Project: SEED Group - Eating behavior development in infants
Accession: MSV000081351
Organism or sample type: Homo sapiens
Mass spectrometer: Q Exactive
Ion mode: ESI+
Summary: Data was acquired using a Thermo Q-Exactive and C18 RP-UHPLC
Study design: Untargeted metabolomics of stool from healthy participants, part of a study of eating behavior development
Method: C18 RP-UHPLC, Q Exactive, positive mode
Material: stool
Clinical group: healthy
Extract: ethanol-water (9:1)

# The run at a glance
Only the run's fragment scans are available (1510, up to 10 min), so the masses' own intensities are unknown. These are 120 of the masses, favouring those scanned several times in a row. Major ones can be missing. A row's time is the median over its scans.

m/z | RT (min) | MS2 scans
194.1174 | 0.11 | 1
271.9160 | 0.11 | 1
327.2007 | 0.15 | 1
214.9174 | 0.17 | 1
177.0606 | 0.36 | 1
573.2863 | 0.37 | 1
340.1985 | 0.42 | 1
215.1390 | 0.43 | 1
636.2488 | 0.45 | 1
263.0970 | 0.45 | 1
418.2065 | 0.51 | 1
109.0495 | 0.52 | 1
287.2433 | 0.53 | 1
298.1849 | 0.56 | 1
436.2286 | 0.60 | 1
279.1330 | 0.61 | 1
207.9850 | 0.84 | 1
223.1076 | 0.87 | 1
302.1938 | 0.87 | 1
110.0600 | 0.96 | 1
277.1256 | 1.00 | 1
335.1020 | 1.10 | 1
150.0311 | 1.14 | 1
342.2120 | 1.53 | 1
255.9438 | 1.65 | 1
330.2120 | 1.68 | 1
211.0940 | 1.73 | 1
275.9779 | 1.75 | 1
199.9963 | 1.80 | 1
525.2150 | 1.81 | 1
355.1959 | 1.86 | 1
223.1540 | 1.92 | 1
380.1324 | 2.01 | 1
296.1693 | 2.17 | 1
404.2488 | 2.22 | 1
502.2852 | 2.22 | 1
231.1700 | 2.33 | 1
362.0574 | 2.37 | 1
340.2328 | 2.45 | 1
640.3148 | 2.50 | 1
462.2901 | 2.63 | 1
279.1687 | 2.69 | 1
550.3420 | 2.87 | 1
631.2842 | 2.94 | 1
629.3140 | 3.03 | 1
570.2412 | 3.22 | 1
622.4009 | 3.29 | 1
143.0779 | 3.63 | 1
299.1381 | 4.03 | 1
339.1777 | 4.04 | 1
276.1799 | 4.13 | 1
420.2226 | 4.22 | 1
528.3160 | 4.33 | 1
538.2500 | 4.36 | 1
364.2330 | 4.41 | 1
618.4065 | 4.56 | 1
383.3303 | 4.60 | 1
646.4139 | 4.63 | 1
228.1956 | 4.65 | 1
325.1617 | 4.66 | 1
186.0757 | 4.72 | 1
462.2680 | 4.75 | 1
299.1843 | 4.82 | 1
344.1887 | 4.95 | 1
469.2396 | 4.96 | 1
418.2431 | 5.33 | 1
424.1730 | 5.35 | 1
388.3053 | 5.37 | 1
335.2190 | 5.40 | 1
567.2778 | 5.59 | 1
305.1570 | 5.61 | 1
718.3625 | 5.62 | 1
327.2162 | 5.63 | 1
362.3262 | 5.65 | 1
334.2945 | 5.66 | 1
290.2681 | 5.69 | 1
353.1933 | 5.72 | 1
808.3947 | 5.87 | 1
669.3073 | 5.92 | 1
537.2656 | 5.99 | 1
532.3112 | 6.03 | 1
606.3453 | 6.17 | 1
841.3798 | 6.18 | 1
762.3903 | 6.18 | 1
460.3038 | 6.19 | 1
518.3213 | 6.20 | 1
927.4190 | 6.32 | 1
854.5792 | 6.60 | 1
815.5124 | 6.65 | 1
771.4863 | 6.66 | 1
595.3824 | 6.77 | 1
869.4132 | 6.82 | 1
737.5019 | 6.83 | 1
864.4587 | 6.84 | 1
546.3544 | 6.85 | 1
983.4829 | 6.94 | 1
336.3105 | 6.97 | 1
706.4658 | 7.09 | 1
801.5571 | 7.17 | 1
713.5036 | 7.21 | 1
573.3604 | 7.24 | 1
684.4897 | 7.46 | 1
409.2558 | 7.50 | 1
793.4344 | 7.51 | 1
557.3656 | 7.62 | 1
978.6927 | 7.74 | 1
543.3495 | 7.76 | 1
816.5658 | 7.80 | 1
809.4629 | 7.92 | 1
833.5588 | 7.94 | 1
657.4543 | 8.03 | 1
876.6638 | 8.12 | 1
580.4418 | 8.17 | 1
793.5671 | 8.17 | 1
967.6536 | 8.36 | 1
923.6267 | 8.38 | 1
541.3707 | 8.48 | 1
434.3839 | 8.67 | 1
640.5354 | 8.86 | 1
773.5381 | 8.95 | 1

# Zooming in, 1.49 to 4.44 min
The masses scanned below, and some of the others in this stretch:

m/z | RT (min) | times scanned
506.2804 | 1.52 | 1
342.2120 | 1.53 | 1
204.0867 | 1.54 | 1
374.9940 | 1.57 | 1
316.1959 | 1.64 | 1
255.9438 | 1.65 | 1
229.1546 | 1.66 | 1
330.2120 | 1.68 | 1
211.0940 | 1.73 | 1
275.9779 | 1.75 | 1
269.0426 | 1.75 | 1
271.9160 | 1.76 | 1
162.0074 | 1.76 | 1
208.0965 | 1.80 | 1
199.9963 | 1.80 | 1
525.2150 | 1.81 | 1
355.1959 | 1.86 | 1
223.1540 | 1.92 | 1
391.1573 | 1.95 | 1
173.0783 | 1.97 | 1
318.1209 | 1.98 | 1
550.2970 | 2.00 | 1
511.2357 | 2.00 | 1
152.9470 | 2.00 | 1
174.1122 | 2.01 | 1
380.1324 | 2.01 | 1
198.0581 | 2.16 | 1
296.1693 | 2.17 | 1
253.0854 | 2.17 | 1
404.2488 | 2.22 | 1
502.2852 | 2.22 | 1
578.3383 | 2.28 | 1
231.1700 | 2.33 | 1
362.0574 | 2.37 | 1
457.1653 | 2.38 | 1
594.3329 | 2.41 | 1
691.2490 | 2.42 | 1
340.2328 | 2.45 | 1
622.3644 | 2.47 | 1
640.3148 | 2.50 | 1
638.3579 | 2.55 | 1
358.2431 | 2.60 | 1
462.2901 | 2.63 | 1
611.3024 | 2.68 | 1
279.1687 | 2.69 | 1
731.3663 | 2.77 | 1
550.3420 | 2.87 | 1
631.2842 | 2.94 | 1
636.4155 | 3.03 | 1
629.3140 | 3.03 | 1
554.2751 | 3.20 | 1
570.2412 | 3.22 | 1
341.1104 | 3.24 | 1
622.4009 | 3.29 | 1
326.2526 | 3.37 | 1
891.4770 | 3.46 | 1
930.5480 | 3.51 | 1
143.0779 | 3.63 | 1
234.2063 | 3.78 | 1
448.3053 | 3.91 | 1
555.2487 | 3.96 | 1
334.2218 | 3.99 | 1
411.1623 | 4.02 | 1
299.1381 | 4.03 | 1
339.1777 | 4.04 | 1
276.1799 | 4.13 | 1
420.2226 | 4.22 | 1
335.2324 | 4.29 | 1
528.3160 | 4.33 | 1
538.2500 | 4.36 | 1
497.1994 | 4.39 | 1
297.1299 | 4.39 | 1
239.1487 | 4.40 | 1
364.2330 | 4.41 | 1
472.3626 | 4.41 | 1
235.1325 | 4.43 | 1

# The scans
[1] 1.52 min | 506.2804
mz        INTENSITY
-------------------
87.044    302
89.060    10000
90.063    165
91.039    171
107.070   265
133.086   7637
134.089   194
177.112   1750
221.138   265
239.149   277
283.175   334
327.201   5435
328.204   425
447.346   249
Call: Likely formula C20H40O13 ([M+NH4]+, ion C20H44NO13+). (p = 0.96). Likely class: Organooxygen compounds.
Chance of each structure for C20H40O13 [M+NH4]+:
- OCCOCCOCCOCCOCCOCCOCCOC1OC(CO)C(O)C(O)C1O (in silico) (0.20)
- none of these (0.80)
Fragment ions:
- 327.201 = C14H31O8+ loss of C6H13NO5
- 177.112 = C8H17O4+
- 89.060 = C4H9O2+

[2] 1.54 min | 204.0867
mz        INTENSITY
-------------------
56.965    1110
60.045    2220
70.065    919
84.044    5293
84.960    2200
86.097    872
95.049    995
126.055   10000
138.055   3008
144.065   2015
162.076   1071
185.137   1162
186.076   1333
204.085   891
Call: Composition C8H14NO5+; not identified further. (p = 1.00). Likely class: Organooxygen compounds.
Fragment ions:
- 204.085 = precursor
- 186.076 = C8H12NO4+ loss of H2O
- 162.076 = C6H12NO4+ loss of C2H2O
- 144.065 = C6H10NO3+ loss of C2H4O2
- 138.055 = C7H8NO2+
- 126.055 = C6H8NO2+ loss of C2H6O3
- 95.049 = C6H7O+ loss of C2H7NO4
- 86.097 = C5H12N+ loss of C3H2O5
- 84.044 = C4H6NO+ loss of C4H8O4
- 70.065 = C4H8N+ loss of C4H6O5
- 60.045 = C2H6NO+ loss of C6H8O4

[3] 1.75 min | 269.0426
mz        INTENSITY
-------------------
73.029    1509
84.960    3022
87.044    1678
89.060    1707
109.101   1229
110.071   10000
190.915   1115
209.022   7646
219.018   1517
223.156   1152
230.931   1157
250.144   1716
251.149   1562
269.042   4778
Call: Precursor loses C2H4O2 to 209.022. Low-mass fragments fit 110.071 C5H8N3+, 89.060 C4H9O2+, 87.044 C4H7O2+, 73.029 C3H5O2+.

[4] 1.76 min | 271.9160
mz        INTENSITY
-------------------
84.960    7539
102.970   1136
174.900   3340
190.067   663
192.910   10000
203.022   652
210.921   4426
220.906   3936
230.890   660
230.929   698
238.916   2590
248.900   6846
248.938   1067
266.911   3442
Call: Likely inorganic or metal-containing ion. (p = 0.80)

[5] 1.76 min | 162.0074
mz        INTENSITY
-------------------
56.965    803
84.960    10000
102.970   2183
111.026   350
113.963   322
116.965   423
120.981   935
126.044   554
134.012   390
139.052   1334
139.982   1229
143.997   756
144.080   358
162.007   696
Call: Likely metal adduct ion. (p = 0.64)

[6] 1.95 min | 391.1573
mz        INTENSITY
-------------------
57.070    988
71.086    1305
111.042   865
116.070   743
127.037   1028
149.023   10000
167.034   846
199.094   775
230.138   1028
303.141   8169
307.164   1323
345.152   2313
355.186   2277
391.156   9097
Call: Ion formula probably C15H28NaO10+. This ion alone may not settle the call. (p = 0.86).
Fragment ions:
- 391.156 = precursor
- 345.152 = C14H26NaO8+ loss of CH2O2
- 303.141 = C12H24NaO7+ loss of C3H4O3
- 199.094 = C8H16NaO4+ loss of C7H12O6
- 167.034 = C8H7O4+
- 149.023 = C8H5O3+
- 127.037 = C4H8NaO3+
- 111.042 = C4H8NaO2+
- 71.086 = C5H11+
- 57.070 = C4H9+

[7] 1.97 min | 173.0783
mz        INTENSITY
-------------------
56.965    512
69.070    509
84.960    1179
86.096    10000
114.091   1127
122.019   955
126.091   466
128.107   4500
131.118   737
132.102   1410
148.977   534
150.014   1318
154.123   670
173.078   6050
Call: No confident match or formula.

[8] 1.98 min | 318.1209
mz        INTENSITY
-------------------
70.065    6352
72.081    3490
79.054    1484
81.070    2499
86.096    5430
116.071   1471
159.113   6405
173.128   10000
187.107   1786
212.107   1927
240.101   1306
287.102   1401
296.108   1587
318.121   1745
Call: Low-mass fragments fit 173.128 C8H17N2O2+, 159.113 C7H15N2O2+, 116.071 C5H10NO2+, 86.096 C5H12N+, 81.070 C6H9+, 79.054 C6H7+, 72.081 C4H10N+, 70.065 C4H8N+.

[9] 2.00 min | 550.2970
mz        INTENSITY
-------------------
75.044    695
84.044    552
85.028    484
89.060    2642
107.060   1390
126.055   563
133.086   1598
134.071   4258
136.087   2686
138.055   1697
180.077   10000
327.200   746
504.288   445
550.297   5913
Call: Tentative formulas, best first: C24H44N3O11+, score 0.78. If right, neutral C24H43N3O11, [M+H]+. Assuming C24H44N3O11+: fragment formulas: 180.077 C8H10N3O2+, 138.055 C7H8NO2+, 136.087 C7H10N3+, 134.071 C7H8N3+, 126.055 C6H8NO2+, 107.060 C6H7N2+, 89.060 C4H9O2+, 85.028 C4H5O2+, 84.044 C4H6NO+, 75.044 C3H7O2+.

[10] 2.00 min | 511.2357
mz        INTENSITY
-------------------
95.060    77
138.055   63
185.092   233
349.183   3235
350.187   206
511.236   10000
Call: Likely formula C20H40O13 ([M+Na]+, ion C20H40NaO13+). (p = 0.90). Likely class: Organooxygen compounds. This ion alone may not settle the call.
Fragment ions:
- 511.236 = precursor
- 349.183 = C14H30NaO8+ loss of C6H10O5

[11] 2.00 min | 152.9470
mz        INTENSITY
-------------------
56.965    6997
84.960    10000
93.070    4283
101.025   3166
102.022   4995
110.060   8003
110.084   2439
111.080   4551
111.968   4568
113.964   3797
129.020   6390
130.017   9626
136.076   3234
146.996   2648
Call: No confident match or formula.

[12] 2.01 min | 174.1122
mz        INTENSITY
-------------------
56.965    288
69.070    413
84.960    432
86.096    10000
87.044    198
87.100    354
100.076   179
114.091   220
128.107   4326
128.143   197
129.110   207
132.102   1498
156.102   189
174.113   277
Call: [M+H]+ of C8H15NO3; a weak lead is N-acetyl-l-leucine, CC(=O)NC(CC(C)C)C(=O)O or something close to it. (p = 0.63). Likely class: Carboxylic acids and derivatives.
Fragment ions:
- 174.113 = precursor
- 132.102 = C6H14NO2+ loss of C2H2O
- 128.107 = C7H14NO+ loss of CH2O2
- 86.096 = C5H12N+ loss of C3H4O3
- 69.070 = C5H9+ loss of C3H7NO3

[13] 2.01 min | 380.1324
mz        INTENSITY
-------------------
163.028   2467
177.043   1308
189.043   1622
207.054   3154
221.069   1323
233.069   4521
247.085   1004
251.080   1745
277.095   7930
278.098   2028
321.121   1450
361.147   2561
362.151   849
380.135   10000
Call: Unknown.

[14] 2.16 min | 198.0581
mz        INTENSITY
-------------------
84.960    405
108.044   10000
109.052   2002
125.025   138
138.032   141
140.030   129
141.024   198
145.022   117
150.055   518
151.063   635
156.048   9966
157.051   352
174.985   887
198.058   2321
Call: Composition C9H12NO2S+; not identified further. (p = 1.00). Likely class: Phenols.
Fragment ions:
- 198.058 = precursor
- 156.048 = C7H10NOS+ loss of C2H2O
- 150.055 = C8H8NO2+ loss of CH4S
- 109.052 = C6H7NO+•
- 108.044 = C6H6NO+ loss of C3H6OS

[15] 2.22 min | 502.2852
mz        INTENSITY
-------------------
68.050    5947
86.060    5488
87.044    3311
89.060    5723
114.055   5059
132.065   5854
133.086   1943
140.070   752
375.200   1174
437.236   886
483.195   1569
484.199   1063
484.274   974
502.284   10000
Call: Ion formula probably C21H44NO12+. (p = 0.70).
Fragment ions:
- 502.284 = precursor
- 484.274 = C21H42NO11+ loss of H2O
- 375.200 = C18H31O8+
- 140.070 = C7H10NO2+
- 132.065 = C5H10NO3+
- 114.055 = C5H8NO2+
- 89.060 = C4H9O2+
- 87.044 = C4H7O2+
- 86.060 = C4H8NO+
- 68.050 = C4H6N+

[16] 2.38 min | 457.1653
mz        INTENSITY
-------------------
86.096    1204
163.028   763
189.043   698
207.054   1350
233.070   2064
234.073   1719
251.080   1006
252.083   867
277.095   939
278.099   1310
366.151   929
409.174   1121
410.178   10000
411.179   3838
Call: Low-mass fragments fit 86.096 C5H12N+.

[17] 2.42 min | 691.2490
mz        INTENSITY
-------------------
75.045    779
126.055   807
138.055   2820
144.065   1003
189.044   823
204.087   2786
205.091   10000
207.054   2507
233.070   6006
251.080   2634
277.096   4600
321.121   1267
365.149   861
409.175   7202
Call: Low-mass fragments fit 144.065 C6H10NO3+, 138.055 C7H8NO2+, 126.055 C6H8NO2+, 75.045 C3H7O2+.

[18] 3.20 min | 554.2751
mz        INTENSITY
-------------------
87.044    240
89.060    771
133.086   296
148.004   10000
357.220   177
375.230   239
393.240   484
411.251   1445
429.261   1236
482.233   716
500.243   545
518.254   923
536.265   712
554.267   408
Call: Likely formula C26H45NO8S ([M+Na]+, ion C26H45NNaO8S+). (p = 0.95).
Chance of each structure for C26H45NO8S [M+Na]+:
- CC(CCC(=O)NCCS(=O)(=O)O)C1CCC2C3C(O)C(O)C4CC(O)CCC4(C)C3CC(O)C12C (in silico) (0.08)
- CC(CCC(=O)NCCS(=O)(=O)O)C1CCC2C3C(O)CC4C(O)C(O)CCC4(C)C3CC(O)C12C (0.04)
- none of these (0.88)
Fragment ions:
- 536.265 = C26H43NNaO7S+ loss of H2O
- 429.261 = C24H38NaO5+ loss of C2H7NO3S
- 89.060 = C4H9O2+

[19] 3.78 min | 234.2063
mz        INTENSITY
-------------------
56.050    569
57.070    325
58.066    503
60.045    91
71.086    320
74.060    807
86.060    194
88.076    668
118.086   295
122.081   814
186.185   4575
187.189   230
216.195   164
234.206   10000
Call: Composition C12H28NO3+; not identified further. (p = 0.99). Likely class: Organonitrogen compounds.
Fragment ions:
- 234.206 = precursor
- 186.185 = C11H24NO+ loss of CH4O2
- 122.081 = C4H12NO3+ loss of C8H16
- 118.086 = C5H12NO2+ loss of C7H16O
- 88.076 = C4H10NO+ loss of C8H18O2
- 86.060 = C4H8NO+
- 74.060 = C3H8NO+ loss of C9H20O2
- 71.086 = C5H11+ loss of C7H17NO3
- 58.066 = C3H8N+ loss of C9H20O3
- 57.070 = C4H9+ loss of C8H19NO3
- 56.050 = C3H6N+

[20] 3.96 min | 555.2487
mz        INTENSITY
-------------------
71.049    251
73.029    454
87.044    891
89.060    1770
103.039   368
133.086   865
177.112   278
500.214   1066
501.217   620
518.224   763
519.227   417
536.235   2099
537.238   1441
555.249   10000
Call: Precursor loses H2O to 537.238, 2 H2O to 519.227, 3 H2O to 501.217. Low-mass fragments fit 103.039 C4H7O3+, 89.060 C4H9O2+, 87.044 C4H7O2+, 73.029 C3H5O2+, 71.049 C4H7O+.

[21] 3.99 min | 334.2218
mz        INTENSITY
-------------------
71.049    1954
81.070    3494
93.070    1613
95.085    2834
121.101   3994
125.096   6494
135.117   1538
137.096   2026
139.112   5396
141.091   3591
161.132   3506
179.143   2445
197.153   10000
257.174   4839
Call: Likely formula C16H28O6 ([M+NH4]+, ion C16H32NO6+). (p = 0.99).
Fragment ions:
- 257.174 = C14H25O4+ loss of C2H7NO2
- 197.153 = C12H21O2+ loss of C4H11NO4
- 179.143 = C12H19O+
- 161.132 = C12H17+
- 141.091 = C8H13O2+ loss of C8H19NO4
- 139.112 = C9H15O+ loss of C7H17NO5
- 137.096 = C9H13O+
- 135.117 = C10H15+
- 125.096 = C8H13O+
- 121.101 = C9H13+
- 95.085 = C7H11+
- 93.070 = C7H9+
- 81.070 = C6H9+
- 71.049 = C4H7O+

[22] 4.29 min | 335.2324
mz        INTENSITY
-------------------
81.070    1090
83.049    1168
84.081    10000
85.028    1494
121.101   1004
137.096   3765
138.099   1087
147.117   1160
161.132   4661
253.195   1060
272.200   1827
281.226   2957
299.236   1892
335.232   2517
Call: Ion formula probably C19H31N2O3+. (p = 0.59).
Fragment ions:
- 335.232 = precursor
- 272.200 = C18H26NO+ loss of CH5NO2
- 161.132 = C12H17+ loss of C7H14N2O3
- 147.117 = C11H15+ loss of C8H16N2O3
- 137.096 = C9H13O+ loss of C10H18N2O2
- 121.101 = C9H13+
- 85.028 = C4H5O2+
- 84.081 = C5H10N+
- 83.049 = C5H7O+
- 81.070 = C6H9+

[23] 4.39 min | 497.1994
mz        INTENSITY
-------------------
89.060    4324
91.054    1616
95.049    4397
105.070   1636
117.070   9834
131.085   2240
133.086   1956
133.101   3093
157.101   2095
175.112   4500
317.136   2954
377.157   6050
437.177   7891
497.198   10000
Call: Likely formula C22H34O11 ([M+Na]+, ion C22H34NaO11+). (p = 0.80).
Fragment ions:
- 497.198 = precursor
- 437.177 = C20H30NaO9+ loss of C2H4O2
- 377.157 = C18H26NaO7+ loss of C4H8O4
- 317.136 = C16H22NaO5+ loss of C6H12O6
- 175.112 = C12H15O+
- 157.101 = C12H13+
- 131.085 = C10H11+
- 117.070 = C9H9+
- 105.070 = C8H9+
- 95.049 = C6H7O+
- 91.054 = C7H7+
- 89.060 = C4H9O2+

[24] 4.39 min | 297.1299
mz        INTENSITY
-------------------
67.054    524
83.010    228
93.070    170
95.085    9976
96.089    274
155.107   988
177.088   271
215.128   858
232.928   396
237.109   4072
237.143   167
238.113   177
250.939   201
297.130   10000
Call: Likely formula C13H22O6 ([M+Na]+, ion C13H22NaO6+). (p = 0.87).
Chance of each structure for C13H22O6 [M+Na]+:
- (3,5-diacetyloxy-2,4-dimethylpentyl) acetate, CC(=O)OCC(C)C(OC(C)=O)C(C)COC(C)=O (0.05)
- 2,2-bis(acetyloxymethyl)pentyl acetate, CCCC(COC(C)=O)(COC(C)=O)COC(C)=O (0.05)
- 4,7-diacetyloxyheptyl acetate, CC(=O)OCCCC(CCCOC(C)=O)OC(C)=O (0.04)
- none of these (0.86)
Fragment ions:
- 297.130 = precursor
- 237.109 = C11H18NaO4+ loss of C2H4O2
- 215.128 = C11H19O4+ loss of C2H3NaO2
- 155.107 = C9H15O2+ loss of C4H7NaO4
- 95.085 = C7H11+
- 67.054 = C5H7+

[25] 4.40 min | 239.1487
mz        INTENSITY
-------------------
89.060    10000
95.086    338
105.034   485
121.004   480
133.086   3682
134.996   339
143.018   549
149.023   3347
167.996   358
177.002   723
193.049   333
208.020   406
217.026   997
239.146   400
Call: [M+H]+ of C10H22O6; a weak lead is pentaethylene glycol, OCCOCCOCCOCCOCCO or something close to it. This scan alone may not settle the call. (p = 0.54).
Chance of each structure for C10H22O6 [M+H]+:
- pentaethylene glycol, OCCOCCOCCOCCOCCO (0.38)
- none of these (0.62)
Fragment ions:
- 239.146 = precursor
- 105.034 = C7H5O+
- 89.060 = C4H9O2+ loss of C6H14O4

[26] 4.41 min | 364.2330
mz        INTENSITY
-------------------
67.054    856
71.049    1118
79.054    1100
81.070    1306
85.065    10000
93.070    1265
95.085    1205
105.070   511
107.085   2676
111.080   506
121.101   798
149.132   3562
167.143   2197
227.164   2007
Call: Ion formula probably C17H34NO7+. (p = 0.63).
Fragment ions:
- 227.164 = C13H23O3+ loss of C4H11NO4
- 167.143 = C11H19O+ loss of C6H15NO6
- 149.132 = C11H17+
- 121.101 = C9H13+
- 111.080 = C7H11O+
- 107.085 = C8H11+
- 105.070 = C8H9+
- 95.085 = C7H11+
- 93.070 = C7H9+
- 85.065 = C5H9O+
- 81.070 = C6H9+
- 79.054 = C6H7+
- 71.049 = C4H7O+
- 67.054 = C5H7+

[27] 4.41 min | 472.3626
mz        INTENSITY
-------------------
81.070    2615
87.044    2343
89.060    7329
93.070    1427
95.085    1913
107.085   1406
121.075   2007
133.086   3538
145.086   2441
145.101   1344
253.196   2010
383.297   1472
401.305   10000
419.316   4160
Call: [M+NH4]+ of C26H46O6; a weak lead is 27-Norcholestanehexol, CC(CCC(O)C(O)CO)C1CCC2C3C(O)CC4CC(O)CCC4(C)C3CC(O)C12C or something close to it. (p = 0.51).
Chance of each structure for C26H46O6 [M+NH4]+:
- 27-Norcholestanehexol, CC(CCC(O)C(O)CO)C1CCC2C3C(O)CC4CC(O)CCC4(C)C3CC(O)C12C (0.44)
- none of these (0.56)
Fragment ions:
- 419.316 = C26H43O4+ loss of 2 H2O + NH3
- 401.305 = C26H41O3+
- 253.196 = C19H25+
- 145.101 = C11H13+
- 145.086 = C7H13O3+
- 107.085 = C8H11+
- 95.085 = C7H11+
- 93.070 = C7H9+
- 87.044 = C4H7O2+
- 81.070 = C6H9+

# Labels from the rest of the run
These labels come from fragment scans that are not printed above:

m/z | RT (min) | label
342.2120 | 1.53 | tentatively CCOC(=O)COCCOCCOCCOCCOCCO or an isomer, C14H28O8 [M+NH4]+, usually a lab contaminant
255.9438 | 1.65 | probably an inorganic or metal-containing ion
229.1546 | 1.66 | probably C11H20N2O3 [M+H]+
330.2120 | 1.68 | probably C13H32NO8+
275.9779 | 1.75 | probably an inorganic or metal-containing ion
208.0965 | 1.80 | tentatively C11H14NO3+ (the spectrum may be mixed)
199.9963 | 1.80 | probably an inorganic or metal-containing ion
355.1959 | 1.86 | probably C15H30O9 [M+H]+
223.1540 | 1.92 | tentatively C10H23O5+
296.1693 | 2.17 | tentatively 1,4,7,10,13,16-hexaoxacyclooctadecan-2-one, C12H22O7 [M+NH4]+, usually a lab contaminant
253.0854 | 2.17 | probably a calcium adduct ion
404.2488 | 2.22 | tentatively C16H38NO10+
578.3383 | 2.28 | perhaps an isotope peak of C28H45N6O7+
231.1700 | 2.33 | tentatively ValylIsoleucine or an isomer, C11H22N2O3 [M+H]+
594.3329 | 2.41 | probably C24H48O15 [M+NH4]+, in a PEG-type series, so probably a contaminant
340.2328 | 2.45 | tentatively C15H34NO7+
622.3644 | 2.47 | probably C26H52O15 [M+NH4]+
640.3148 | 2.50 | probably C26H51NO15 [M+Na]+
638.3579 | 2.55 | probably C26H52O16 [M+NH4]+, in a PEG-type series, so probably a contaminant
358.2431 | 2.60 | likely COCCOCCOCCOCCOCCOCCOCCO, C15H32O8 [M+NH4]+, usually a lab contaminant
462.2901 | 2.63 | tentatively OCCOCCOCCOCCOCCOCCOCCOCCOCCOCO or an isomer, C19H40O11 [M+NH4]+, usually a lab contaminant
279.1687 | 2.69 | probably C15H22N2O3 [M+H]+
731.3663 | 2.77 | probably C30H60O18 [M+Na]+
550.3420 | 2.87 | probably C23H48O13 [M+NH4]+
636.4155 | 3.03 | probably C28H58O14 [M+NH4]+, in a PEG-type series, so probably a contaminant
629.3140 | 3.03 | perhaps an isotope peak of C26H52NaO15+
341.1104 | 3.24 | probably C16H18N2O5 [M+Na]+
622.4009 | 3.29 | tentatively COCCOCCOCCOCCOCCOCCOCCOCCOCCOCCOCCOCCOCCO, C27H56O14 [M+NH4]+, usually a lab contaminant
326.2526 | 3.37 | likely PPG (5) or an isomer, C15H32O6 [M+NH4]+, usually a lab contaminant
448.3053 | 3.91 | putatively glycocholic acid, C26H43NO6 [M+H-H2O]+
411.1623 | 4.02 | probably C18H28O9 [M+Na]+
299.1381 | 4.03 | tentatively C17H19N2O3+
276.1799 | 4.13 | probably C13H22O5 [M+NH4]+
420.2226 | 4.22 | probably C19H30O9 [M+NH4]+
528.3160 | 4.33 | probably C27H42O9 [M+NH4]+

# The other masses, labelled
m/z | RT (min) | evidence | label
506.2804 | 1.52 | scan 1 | probably C20H40O13 [M+NH4]+
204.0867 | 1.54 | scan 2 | C8H14NO5+
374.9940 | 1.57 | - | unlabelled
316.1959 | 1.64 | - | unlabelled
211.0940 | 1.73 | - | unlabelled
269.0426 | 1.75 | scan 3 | unlabelled
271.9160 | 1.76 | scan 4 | probably an inorganic or metal-containing ion
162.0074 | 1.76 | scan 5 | probably a metal adduct ion
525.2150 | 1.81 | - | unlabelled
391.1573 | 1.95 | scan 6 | tentatively C15H28NaO10+
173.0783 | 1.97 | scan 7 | unlabelled
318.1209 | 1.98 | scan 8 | unlabelled
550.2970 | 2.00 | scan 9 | unlabelled
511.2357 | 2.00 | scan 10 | probably C20H40O13 [M+Na]+
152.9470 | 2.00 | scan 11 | unlabelled
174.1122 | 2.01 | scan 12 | tentatively N-acetyl-l-leucine or an isomer, C8H15NO3 [M+H]+
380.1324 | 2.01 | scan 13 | unlabelled
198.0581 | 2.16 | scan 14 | C9H12NO2S+
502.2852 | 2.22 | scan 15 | tentatively C21H44NO12+
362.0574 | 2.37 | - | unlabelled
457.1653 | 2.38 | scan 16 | unlabelled
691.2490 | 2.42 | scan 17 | unlabelled
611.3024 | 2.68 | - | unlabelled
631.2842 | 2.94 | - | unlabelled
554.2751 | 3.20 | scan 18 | probably C26H45NO8S [M+Na]+
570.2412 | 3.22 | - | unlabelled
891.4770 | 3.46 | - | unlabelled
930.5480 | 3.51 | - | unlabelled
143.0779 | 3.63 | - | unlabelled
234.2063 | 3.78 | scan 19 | C12H28NO3+
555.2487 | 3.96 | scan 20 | unlabelled
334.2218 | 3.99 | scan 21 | probably C16H28O6 [M+NH4]+
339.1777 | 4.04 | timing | probably [M+Na]+ of the molecule that gives 334.2218 (C16H28O6)
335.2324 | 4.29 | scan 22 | tentatively C19H31N2O3+
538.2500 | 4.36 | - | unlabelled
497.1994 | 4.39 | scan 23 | probably C22H34O11 [M+Na]+
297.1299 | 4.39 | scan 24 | probably C13H22O6 [M+Na]+
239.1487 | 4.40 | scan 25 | tentatively pentaethylene glycol or an isomer, C10H22O6 [M+H]+, usually a lab contaminant
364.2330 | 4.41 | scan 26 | tentatively C17H34NO7+
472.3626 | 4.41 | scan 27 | tentatively 27-Norcholestanehexol or an isomer, C26H46O6 [M+NH4]+
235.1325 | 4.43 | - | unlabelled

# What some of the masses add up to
- At 3.99 min, 2 masses probably come from one molecule, C16H28O6: 334.2218 [M+NH4]+ and 339.1777 [M+Na]+.